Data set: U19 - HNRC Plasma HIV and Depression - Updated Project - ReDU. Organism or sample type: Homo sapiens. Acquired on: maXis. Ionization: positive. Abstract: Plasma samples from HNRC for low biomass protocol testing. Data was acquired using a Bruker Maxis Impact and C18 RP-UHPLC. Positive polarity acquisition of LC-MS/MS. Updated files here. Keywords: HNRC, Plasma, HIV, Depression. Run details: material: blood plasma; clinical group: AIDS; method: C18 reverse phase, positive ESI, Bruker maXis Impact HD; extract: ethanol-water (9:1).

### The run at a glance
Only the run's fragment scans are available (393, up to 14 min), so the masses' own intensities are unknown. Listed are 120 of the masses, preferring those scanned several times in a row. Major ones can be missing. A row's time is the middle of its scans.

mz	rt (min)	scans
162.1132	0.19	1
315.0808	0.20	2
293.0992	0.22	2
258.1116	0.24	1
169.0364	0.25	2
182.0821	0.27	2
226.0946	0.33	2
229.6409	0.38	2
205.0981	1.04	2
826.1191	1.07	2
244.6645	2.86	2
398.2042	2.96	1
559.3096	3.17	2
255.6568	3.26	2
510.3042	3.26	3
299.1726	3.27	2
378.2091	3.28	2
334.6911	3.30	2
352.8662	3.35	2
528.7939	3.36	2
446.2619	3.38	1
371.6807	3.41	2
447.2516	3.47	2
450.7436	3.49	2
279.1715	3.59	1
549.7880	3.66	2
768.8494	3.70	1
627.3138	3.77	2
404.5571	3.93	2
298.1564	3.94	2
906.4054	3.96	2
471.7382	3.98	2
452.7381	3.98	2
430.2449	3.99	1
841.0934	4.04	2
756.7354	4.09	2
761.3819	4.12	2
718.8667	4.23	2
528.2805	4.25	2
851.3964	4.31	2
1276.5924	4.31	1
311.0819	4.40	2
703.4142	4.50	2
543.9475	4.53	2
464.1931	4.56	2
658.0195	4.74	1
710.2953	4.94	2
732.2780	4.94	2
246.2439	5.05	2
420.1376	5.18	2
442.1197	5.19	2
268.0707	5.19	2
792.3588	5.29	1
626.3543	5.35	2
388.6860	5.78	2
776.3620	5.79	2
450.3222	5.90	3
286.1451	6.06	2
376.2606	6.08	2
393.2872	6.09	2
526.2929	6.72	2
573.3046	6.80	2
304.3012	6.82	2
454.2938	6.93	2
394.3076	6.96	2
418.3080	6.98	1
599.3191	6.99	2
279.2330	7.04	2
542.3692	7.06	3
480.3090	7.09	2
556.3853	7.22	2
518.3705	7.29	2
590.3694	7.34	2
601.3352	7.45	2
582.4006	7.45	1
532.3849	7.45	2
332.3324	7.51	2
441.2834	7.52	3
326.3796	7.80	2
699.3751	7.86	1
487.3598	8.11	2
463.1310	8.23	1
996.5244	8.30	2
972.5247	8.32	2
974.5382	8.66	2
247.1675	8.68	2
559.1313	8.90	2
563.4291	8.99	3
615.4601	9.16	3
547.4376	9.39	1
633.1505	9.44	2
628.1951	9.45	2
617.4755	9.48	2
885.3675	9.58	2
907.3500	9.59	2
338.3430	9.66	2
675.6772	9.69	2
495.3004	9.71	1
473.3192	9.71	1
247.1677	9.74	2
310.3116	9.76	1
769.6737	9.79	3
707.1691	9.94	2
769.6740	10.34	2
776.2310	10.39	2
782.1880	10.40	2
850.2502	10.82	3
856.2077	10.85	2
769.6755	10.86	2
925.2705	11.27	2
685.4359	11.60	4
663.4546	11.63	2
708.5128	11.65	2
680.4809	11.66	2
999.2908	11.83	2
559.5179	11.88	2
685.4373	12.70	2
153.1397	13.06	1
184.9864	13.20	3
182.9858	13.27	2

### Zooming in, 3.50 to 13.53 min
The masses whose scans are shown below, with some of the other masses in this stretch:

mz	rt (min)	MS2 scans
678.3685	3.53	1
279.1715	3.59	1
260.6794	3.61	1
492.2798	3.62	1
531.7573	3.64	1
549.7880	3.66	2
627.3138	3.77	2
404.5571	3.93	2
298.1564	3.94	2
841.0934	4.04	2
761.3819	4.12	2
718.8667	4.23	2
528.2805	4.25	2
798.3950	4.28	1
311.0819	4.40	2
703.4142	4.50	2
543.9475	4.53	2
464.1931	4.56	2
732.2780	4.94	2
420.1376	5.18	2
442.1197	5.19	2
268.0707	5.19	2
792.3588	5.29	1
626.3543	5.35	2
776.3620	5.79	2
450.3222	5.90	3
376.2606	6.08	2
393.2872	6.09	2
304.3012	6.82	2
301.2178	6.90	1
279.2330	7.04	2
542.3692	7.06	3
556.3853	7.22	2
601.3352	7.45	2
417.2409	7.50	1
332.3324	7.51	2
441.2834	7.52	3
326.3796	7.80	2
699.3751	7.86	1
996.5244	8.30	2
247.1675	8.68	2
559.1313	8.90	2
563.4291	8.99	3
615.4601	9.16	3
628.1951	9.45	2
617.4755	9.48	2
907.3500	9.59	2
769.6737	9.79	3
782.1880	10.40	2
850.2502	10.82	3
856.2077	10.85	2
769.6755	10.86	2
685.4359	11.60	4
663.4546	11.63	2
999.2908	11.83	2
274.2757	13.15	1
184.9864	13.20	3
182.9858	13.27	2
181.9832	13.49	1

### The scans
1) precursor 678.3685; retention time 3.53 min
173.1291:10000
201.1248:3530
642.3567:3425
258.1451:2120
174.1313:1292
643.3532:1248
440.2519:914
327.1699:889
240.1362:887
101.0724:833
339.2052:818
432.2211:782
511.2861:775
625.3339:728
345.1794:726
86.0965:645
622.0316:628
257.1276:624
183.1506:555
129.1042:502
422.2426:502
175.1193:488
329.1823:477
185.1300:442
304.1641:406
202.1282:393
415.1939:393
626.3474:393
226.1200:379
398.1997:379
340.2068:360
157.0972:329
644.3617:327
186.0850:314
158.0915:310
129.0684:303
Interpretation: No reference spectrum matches. No confident formula. By mass alone: 101.0724 C4H9N2O+, 86.0965 C5H12N+.

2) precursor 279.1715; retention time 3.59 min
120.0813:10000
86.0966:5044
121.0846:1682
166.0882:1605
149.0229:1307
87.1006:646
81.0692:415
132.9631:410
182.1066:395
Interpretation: [M+H]+ of C15H22N2O3; a weak lead is H-Phe-Leu-OH, CC(C)CC(NC(=O)C(N)Cc1ccccc1)C(=O)O or something close to it. Confidence 0.54. Class: Carboxylic acids and derivatives.
Annotated peaks: 149.0229: C8H5O3+ | 120.0813: C8H10N+ | 86.0966: C5H12N+ | 81.0692: C6H9+

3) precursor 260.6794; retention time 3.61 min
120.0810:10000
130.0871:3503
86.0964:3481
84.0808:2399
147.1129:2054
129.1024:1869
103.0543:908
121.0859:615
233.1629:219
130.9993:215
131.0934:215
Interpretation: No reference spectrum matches. No confident formula.

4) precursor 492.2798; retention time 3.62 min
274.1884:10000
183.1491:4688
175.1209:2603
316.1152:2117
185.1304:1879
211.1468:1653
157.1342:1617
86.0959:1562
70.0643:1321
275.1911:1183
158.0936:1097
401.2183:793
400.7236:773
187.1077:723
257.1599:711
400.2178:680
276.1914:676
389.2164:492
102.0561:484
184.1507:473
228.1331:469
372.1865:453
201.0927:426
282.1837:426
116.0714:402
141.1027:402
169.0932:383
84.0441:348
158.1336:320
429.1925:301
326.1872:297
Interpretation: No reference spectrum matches. No confident formula. By mass alone: 86.0959 C5H12N+, 70.0643 C4H8N+.

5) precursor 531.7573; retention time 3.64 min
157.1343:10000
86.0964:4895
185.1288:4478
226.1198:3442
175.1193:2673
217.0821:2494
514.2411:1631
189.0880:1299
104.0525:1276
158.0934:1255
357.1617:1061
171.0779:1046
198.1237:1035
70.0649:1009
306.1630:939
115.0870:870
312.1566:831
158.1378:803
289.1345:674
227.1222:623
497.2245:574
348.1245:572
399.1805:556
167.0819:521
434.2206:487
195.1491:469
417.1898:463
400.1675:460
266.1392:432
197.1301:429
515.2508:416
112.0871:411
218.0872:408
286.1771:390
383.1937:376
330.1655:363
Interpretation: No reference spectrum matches. No confident formula. By mass alone: 115.0870 C5H11N2O+, 86.0964 C5H12N+, 70.0649 C4H8N+.

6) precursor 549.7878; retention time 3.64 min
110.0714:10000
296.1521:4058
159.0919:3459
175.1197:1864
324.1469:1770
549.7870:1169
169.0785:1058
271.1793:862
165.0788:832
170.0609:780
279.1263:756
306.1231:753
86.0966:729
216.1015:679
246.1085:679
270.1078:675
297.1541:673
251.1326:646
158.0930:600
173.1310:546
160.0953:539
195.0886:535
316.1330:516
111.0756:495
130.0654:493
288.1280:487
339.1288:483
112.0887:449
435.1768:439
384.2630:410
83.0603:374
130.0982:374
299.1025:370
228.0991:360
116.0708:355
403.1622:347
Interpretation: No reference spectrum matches. No confident formula. By mass alone: 159.0919 C10H11N2+, 86.0966 C5H12N+.

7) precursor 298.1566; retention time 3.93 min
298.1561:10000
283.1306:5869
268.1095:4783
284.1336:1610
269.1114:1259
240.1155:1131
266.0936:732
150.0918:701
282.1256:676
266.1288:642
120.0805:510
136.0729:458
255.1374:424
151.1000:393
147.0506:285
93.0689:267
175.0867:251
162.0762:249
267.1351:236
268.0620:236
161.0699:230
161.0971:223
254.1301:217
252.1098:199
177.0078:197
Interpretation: [M+H]+ of C17H19N3O2; best candidate, uncertain: COc1ccc2nc(Cc3ncc(C)c(OC)c3C)[nH]c2c1. Confidence 0.52.
Annotated peaks: 298.1561: C17H20N3O2+ (precursor) | 282.1256: C16H16N3O2+ | 268.1095: C15H14N3O2+ | 266.1288: C16H16N3O+ | 175.0867: C10H11N2O+ | 150.0918: C9H12NO+ | 120.0805: C8H10N+ | 93.0689: C7H9+
Structure candidates for C17H19N3O2 [M+H]+, most likely first: COc1ccc2nc(Cc3ncc(C)c(OC)c3C)[nH]c2c1, p=52% | C=C1C(C)=C(OC)C(C)=CN1c1nc2ccc(OC)cc2[nH]1, p=16% | COc1ccc2c(c1)=NC(C)(c1ncc(C)c(OC)c1C)N=2, p=4% | not listed, p=28%

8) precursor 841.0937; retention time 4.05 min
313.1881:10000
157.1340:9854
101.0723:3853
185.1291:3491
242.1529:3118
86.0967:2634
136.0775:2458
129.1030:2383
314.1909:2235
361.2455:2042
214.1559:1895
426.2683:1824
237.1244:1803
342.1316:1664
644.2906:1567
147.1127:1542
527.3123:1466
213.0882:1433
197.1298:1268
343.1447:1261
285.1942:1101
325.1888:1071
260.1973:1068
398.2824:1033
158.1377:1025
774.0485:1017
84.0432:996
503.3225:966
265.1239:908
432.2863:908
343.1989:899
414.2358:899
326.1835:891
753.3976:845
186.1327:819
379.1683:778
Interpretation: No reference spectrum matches. No confident formula. By mass alone: 147.1127 C6H15N2O2+, 101.0723 C4H9N2O+, 86.0967 C5H12N+.

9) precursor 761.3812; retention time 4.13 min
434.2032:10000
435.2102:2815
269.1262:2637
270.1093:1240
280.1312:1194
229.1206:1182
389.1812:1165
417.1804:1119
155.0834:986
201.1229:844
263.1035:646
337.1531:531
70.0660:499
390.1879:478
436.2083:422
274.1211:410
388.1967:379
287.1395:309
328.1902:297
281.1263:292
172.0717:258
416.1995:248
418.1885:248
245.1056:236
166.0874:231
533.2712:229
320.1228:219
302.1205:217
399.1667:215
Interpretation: Tentative composition C35H53N8O11+. Confidence 0.77. Class: Carboxylic acids and derivatives.
Annotated peaks: 70.0660: C4H8N+
Structure candidates for C35H52N8O11 [M+H]+, most likely first: CCC(C)C(NC(=O)C(N)CC(=O)O)C(=O)NC(C(=O)N1CCCC1C(=O)NCC(=O)NC(CC(N)=O)C(=O)NC(Cc1ccccc1)C(=O)O)C(C)C (in silico), p=10% | not listed, p=90%

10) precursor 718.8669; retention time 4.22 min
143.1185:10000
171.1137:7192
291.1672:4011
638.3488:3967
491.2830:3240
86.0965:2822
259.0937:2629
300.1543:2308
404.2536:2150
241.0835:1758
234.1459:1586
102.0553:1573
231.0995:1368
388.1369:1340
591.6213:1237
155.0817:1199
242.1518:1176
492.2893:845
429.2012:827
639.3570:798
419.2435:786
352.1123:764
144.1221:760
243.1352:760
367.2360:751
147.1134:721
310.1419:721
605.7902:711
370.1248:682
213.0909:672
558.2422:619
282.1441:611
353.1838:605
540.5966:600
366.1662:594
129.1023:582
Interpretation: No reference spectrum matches. No confident formula. By mass alone: 102.0553 C4H8NO2+, 86.0965 C5H12N+.

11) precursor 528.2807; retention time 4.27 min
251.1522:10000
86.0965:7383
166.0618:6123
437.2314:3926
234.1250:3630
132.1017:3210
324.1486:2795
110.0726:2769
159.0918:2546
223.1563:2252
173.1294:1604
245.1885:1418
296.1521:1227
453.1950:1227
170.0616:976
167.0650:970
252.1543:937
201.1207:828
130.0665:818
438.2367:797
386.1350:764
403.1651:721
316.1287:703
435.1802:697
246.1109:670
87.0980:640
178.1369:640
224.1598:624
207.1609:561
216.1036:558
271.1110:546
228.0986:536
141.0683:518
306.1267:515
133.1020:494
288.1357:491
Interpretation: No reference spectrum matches. No confident formula. By mass alone: 159.0918 C10H11N2+, 130.0665 C9H8N+, 86.0965 C5H12N+.

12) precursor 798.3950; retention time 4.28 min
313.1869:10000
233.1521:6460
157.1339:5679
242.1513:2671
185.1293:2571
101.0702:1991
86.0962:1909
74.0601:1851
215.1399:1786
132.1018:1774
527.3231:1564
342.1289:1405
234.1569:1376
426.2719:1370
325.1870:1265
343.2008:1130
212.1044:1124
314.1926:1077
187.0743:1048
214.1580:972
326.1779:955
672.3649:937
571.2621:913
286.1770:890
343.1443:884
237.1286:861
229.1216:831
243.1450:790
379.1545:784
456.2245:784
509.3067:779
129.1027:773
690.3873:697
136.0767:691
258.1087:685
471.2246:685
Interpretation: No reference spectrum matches. No confident formula. By mass alone: 101.0702 C4H9N2O+, 86.0962 C5H12N+, 74.0601 C3H8NO+.

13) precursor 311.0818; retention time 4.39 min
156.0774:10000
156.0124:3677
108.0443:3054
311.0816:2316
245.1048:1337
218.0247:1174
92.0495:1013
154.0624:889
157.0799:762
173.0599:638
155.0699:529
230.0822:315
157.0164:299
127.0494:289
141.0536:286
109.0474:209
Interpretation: [M+H]+ of C12H14N4O4S, probably Sulfadimethoxine, COc1cc(NS(=O)(=O)c2ccc(N)cc2)nc(OC)n1. Confidence 0.79. Class: Benzene and substituted derivatives.
Annotated peaks: 311.0816: C12H15N4O4S+ (precursor) | 245.1048: C12H13N4O2+ | 218.0247: C6H8N3O4S+ | 156.0774: C6H10N3O2+ | 156.0124: C6H6NO2S+ | 155.0699: C8H11O3+ | 154.0624: C6H8N3O2+ | 108.0443: C6H6NO+ | 92.0495: C6H6N+
Structure candidates for C12H14N4O4S [M+H]+, most likely first: Sulfadimethoxine, COc1cc(NS(=O)(=O)c2ccc(N)cc2)nc(OC)n1, p=79% | sulphamoprine, COc1cc(OC)nc(NS(=O)(=O)c2ccc(N)cc2)n1, p=9% | Sulfadoxine, COc1ncnc(NS(=O)(=O)c2ccc(N)cc2)c1OC, p=5% | not listed, p=7%

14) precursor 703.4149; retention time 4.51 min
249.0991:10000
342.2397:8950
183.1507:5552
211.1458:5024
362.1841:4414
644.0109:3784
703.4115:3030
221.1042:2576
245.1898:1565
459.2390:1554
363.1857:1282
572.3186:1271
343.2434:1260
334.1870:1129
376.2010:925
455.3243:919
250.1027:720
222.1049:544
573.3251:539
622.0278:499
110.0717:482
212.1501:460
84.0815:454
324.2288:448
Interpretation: C34H55N8O8+; most likely C34H54N8O8 as [M+H]+. No structure assigned. Confidence 0.89. Class: Polypeptides.
Annotated peaks: 703.4115: C34H55N8O8+ (precursor) | 572.3186: C28H42N7O6+ | 324.2288: C17H30N3O3+ | 245.1898: C17H25O+ | 211.1458: C11H19N2O2+ | 183.1507: C10H19N2O+ | 110.0717: C5H8N3+ | 84.0815: C5H10N+

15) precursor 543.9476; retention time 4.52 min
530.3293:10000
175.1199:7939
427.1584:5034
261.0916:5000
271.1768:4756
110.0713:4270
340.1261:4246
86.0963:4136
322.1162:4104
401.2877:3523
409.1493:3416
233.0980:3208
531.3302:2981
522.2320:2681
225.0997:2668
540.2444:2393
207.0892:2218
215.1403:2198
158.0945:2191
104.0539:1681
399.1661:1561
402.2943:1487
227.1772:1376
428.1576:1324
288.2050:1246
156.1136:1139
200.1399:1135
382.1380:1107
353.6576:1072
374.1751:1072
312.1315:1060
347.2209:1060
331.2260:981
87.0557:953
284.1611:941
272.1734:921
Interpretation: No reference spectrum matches. No confident formula. By mass alone: 87.0557 C3H7N2O+, 86.0963 C5H12N+.

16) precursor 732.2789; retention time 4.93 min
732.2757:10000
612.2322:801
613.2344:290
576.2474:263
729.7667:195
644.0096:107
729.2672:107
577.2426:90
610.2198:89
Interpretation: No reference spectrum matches. Candidate ion formulas, none certain: C38H42N3O12+, score 0.16.

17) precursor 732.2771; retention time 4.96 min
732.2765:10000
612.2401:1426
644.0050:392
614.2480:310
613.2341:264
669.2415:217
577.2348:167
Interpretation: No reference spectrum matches. Candidate ion formulas, none certain: C32H46NO18+, score 0.21.

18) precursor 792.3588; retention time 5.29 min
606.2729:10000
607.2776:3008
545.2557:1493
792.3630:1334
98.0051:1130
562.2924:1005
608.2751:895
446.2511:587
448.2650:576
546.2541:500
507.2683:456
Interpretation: [M+H]+ of C40H53N7O6S2; best candidate, uncertain: CN(Cc1csc(C(C)(C)O)n1)C(=O)NC(CCN1CCOCC1)C(=O)NC(CCC(Cc1ccccc1)NC(=O)OCc1cncs1)Cc1ccccc1. Confidence 0.58. Class: Carboxylic acids and derivatives.
Annotated peaks: 792.3630: C40H54N7O6S2+ (precursor) | 98.0051: C4H4NS+
Structure candidates for C40H53N7O6S2 [M+H]+, most likely first: CN(Cc1csc(C(C)(C)O)n1)C(=O)NC(CCN1CCOCC1)C(=O)NC(CCC(Cc1ccccc1)NC(=O)OCc1cncs1)Cc1ccccc1, p=58% | CC(CO)c1nc(CN(C)C(=O)NC(CCN2CCOCC2)C(=O)NC(CCC(Cc2ccccc2)NC(=O)OCc2cncs2)Cc2ccccc2)cs1 (in silico), p=4% | not listed, p=38%

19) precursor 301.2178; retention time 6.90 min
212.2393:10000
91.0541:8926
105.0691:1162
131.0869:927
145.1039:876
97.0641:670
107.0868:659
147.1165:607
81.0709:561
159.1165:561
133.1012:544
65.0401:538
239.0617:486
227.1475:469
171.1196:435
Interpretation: Composition C20H29O2+; not identified further. Confidence 1.00.
Annotated peaks: 159.1165: C12H15+ | 147.1165: C11H15+ | 133.1012: C10H13+ | 131.0869: C10H11+ | 107.0868: C8H11+ | 105.0691: C8H9+ | 97.0641: C6H9O+ | 91.0541: C7H7+ | 81.0709: C6H9+

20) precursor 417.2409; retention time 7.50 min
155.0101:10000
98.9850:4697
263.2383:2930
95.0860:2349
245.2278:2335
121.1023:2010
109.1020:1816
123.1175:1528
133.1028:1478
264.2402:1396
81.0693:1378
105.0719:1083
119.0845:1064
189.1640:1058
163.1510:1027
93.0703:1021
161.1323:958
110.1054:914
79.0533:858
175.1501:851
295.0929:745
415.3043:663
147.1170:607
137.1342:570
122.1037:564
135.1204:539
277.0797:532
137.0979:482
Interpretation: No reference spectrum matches. No confident formula. By mass alone: 147.1170 C11H15+, 133.1028 C10H13+, 123.1175 C9H15+, 121.1023 C9H13+, 109.1020 C8H13+, 95.0860 C7H11+, 93.0703 C7H9+.

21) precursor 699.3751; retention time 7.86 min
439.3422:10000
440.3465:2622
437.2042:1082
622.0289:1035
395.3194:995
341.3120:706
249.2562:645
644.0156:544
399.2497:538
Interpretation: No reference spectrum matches. Candidate ion formulas, none certain: C37H56NaO11+, score 0.15.

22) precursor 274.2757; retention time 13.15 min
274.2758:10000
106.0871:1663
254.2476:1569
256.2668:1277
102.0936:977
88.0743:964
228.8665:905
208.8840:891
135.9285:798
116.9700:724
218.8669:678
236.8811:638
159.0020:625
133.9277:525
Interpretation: Composition C16H36NO2+; not identified further.

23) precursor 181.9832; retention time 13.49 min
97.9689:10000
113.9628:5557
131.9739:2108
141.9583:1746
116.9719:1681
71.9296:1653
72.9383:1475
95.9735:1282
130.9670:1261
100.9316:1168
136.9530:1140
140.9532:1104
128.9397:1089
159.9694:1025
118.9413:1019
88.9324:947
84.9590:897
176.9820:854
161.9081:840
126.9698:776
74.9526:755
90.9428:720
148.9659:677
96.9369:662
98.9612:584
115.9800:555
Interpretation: Likely inorganic or metal-containing ion. Confidence 0.80.

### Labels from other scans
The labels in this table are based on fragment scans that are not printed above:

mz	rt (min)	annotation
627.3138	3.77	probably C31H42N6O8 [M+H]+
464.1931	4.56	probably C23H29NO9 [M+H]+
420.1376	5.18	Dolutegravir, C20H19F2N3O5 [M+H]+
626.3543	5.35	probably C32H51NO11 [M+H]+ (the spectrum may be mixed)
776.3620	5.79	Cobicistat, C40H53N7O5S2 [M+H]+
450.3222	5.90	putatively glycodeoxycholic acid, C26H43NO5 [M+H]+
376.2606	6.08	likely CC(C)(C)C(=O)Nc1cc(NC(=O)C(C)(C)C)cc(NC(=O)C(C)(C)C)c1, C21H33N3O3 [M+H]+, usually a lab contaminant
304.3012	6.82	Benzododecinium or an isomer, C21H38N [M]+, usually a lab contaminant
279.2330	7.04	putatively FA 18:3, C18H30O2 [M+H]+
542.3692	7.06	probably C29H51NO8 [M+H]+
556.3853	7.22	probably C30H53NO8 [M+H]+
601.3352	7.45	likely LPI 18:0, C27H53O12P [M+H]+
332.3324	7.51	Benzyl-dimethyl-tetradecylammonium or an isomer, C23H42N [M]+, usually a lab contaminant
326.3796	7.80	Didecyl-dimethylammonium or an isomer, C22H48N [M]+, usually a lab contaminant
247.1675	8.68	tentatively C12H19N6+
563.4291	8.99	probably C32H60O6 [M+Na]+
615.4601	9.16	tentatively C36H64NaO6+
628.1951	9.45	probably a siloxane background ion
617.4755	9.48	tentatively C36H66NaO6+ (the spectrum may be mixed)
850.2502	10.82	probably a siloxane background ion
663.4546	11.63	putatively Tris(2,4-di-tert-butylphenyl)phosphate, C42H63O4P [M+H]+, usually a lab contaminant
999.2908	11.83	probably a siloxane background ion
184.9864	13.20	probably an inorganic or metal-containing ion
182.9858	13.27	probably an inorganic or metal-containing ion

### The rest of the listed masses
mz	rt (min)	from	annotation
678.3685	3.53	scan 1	no label
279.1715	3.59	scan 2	tentatively H-Phe-Leu-OH or an isomer, C15H22N2O3 [M+H]+
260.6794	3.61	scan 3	no label
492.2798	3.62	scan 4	no label
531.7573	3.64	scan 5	no label
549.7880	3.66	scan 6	no label
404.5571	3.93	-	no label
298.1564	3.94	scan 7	tentatively COc1ccc2nc(Cc3ncc(C)c(OC)c3C)[nH]c2c1, C17H19N3O2 [M+H]+
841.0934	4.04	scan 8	no label
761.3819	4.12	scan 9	tentatively C35H53N8O11+
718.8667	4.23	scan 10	no label
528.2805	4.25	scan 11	no label
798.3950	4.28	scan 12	no label
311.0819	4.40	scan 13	likely Sulfadimethoxine, C12H14N4O4S [M+H]+, often an added standard
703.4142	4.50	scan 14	probably C34H54N8O8 [M+H]+
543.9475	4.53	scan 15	no label
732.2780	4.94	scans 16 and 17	no label
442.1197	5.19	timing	probably [M+Na]+ of the molecule that gives 420.1376 (Dolutegravir)
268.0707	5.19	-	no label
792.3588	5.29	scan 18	tentatively CN(Cc1csc(C(C)(C)O)n1)C(=O)NC(CCN1CCOCC1)C(=O)NC(CCC(Cc1ccccc1)NC(=O)OCc1cncs1)Cc1ccccc1, C40H53N7O6S2 [M+H]+
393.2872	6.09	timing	probably [M+NH4]+ of the molecule that gives 376.2606 (C21H33N3O3), usually a lab contaminant
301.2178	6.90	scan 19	C20H29O2+
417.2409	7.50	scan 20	no label
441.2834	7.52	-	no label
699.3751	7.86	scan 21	no label
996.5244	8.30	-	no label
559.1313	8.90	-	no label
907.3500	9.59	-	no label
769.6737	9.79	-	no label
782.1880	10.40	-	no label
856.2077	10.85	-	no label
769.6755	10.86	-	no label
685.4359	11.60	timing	probably [M+Na]+ of the molecule that gives 663.4546 (putatively Tris(2,4-di-tert-butylphenyl)phosphate), usually a lab contaminant
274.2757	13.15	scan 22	probably C16H36NO2+
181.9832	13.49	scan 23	probably an inorganic or metal-containing ion

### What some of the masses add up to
- At 5.18 min, 2 masses probably come from one molecule, Dolutegravir (C20H19F2N3O5): 420.1376 [M+H]+ and 442.1197 [M+Na]+.
- At 6.08 min, 2 masses probably come from one molecule, likely CC(C)(C)C(=O)Nc1cc(NC(=O)C(C)(C)C)cc(NC(=O)C(C)(C)C)c1 (C21H33N3O3), usually a lab contaminant: 376.2606 [M+H]+ and 393.2872 [M+NH4]+.
- At 11.63 min, 2 masses probably come from one molecule, putatively Tris(2,4-di-tert-butylphenyl)phosphate (C42H63O4P), usually a lab contaminant: 663.4546 [M+H]+ and 685.4359 [M+Na]+.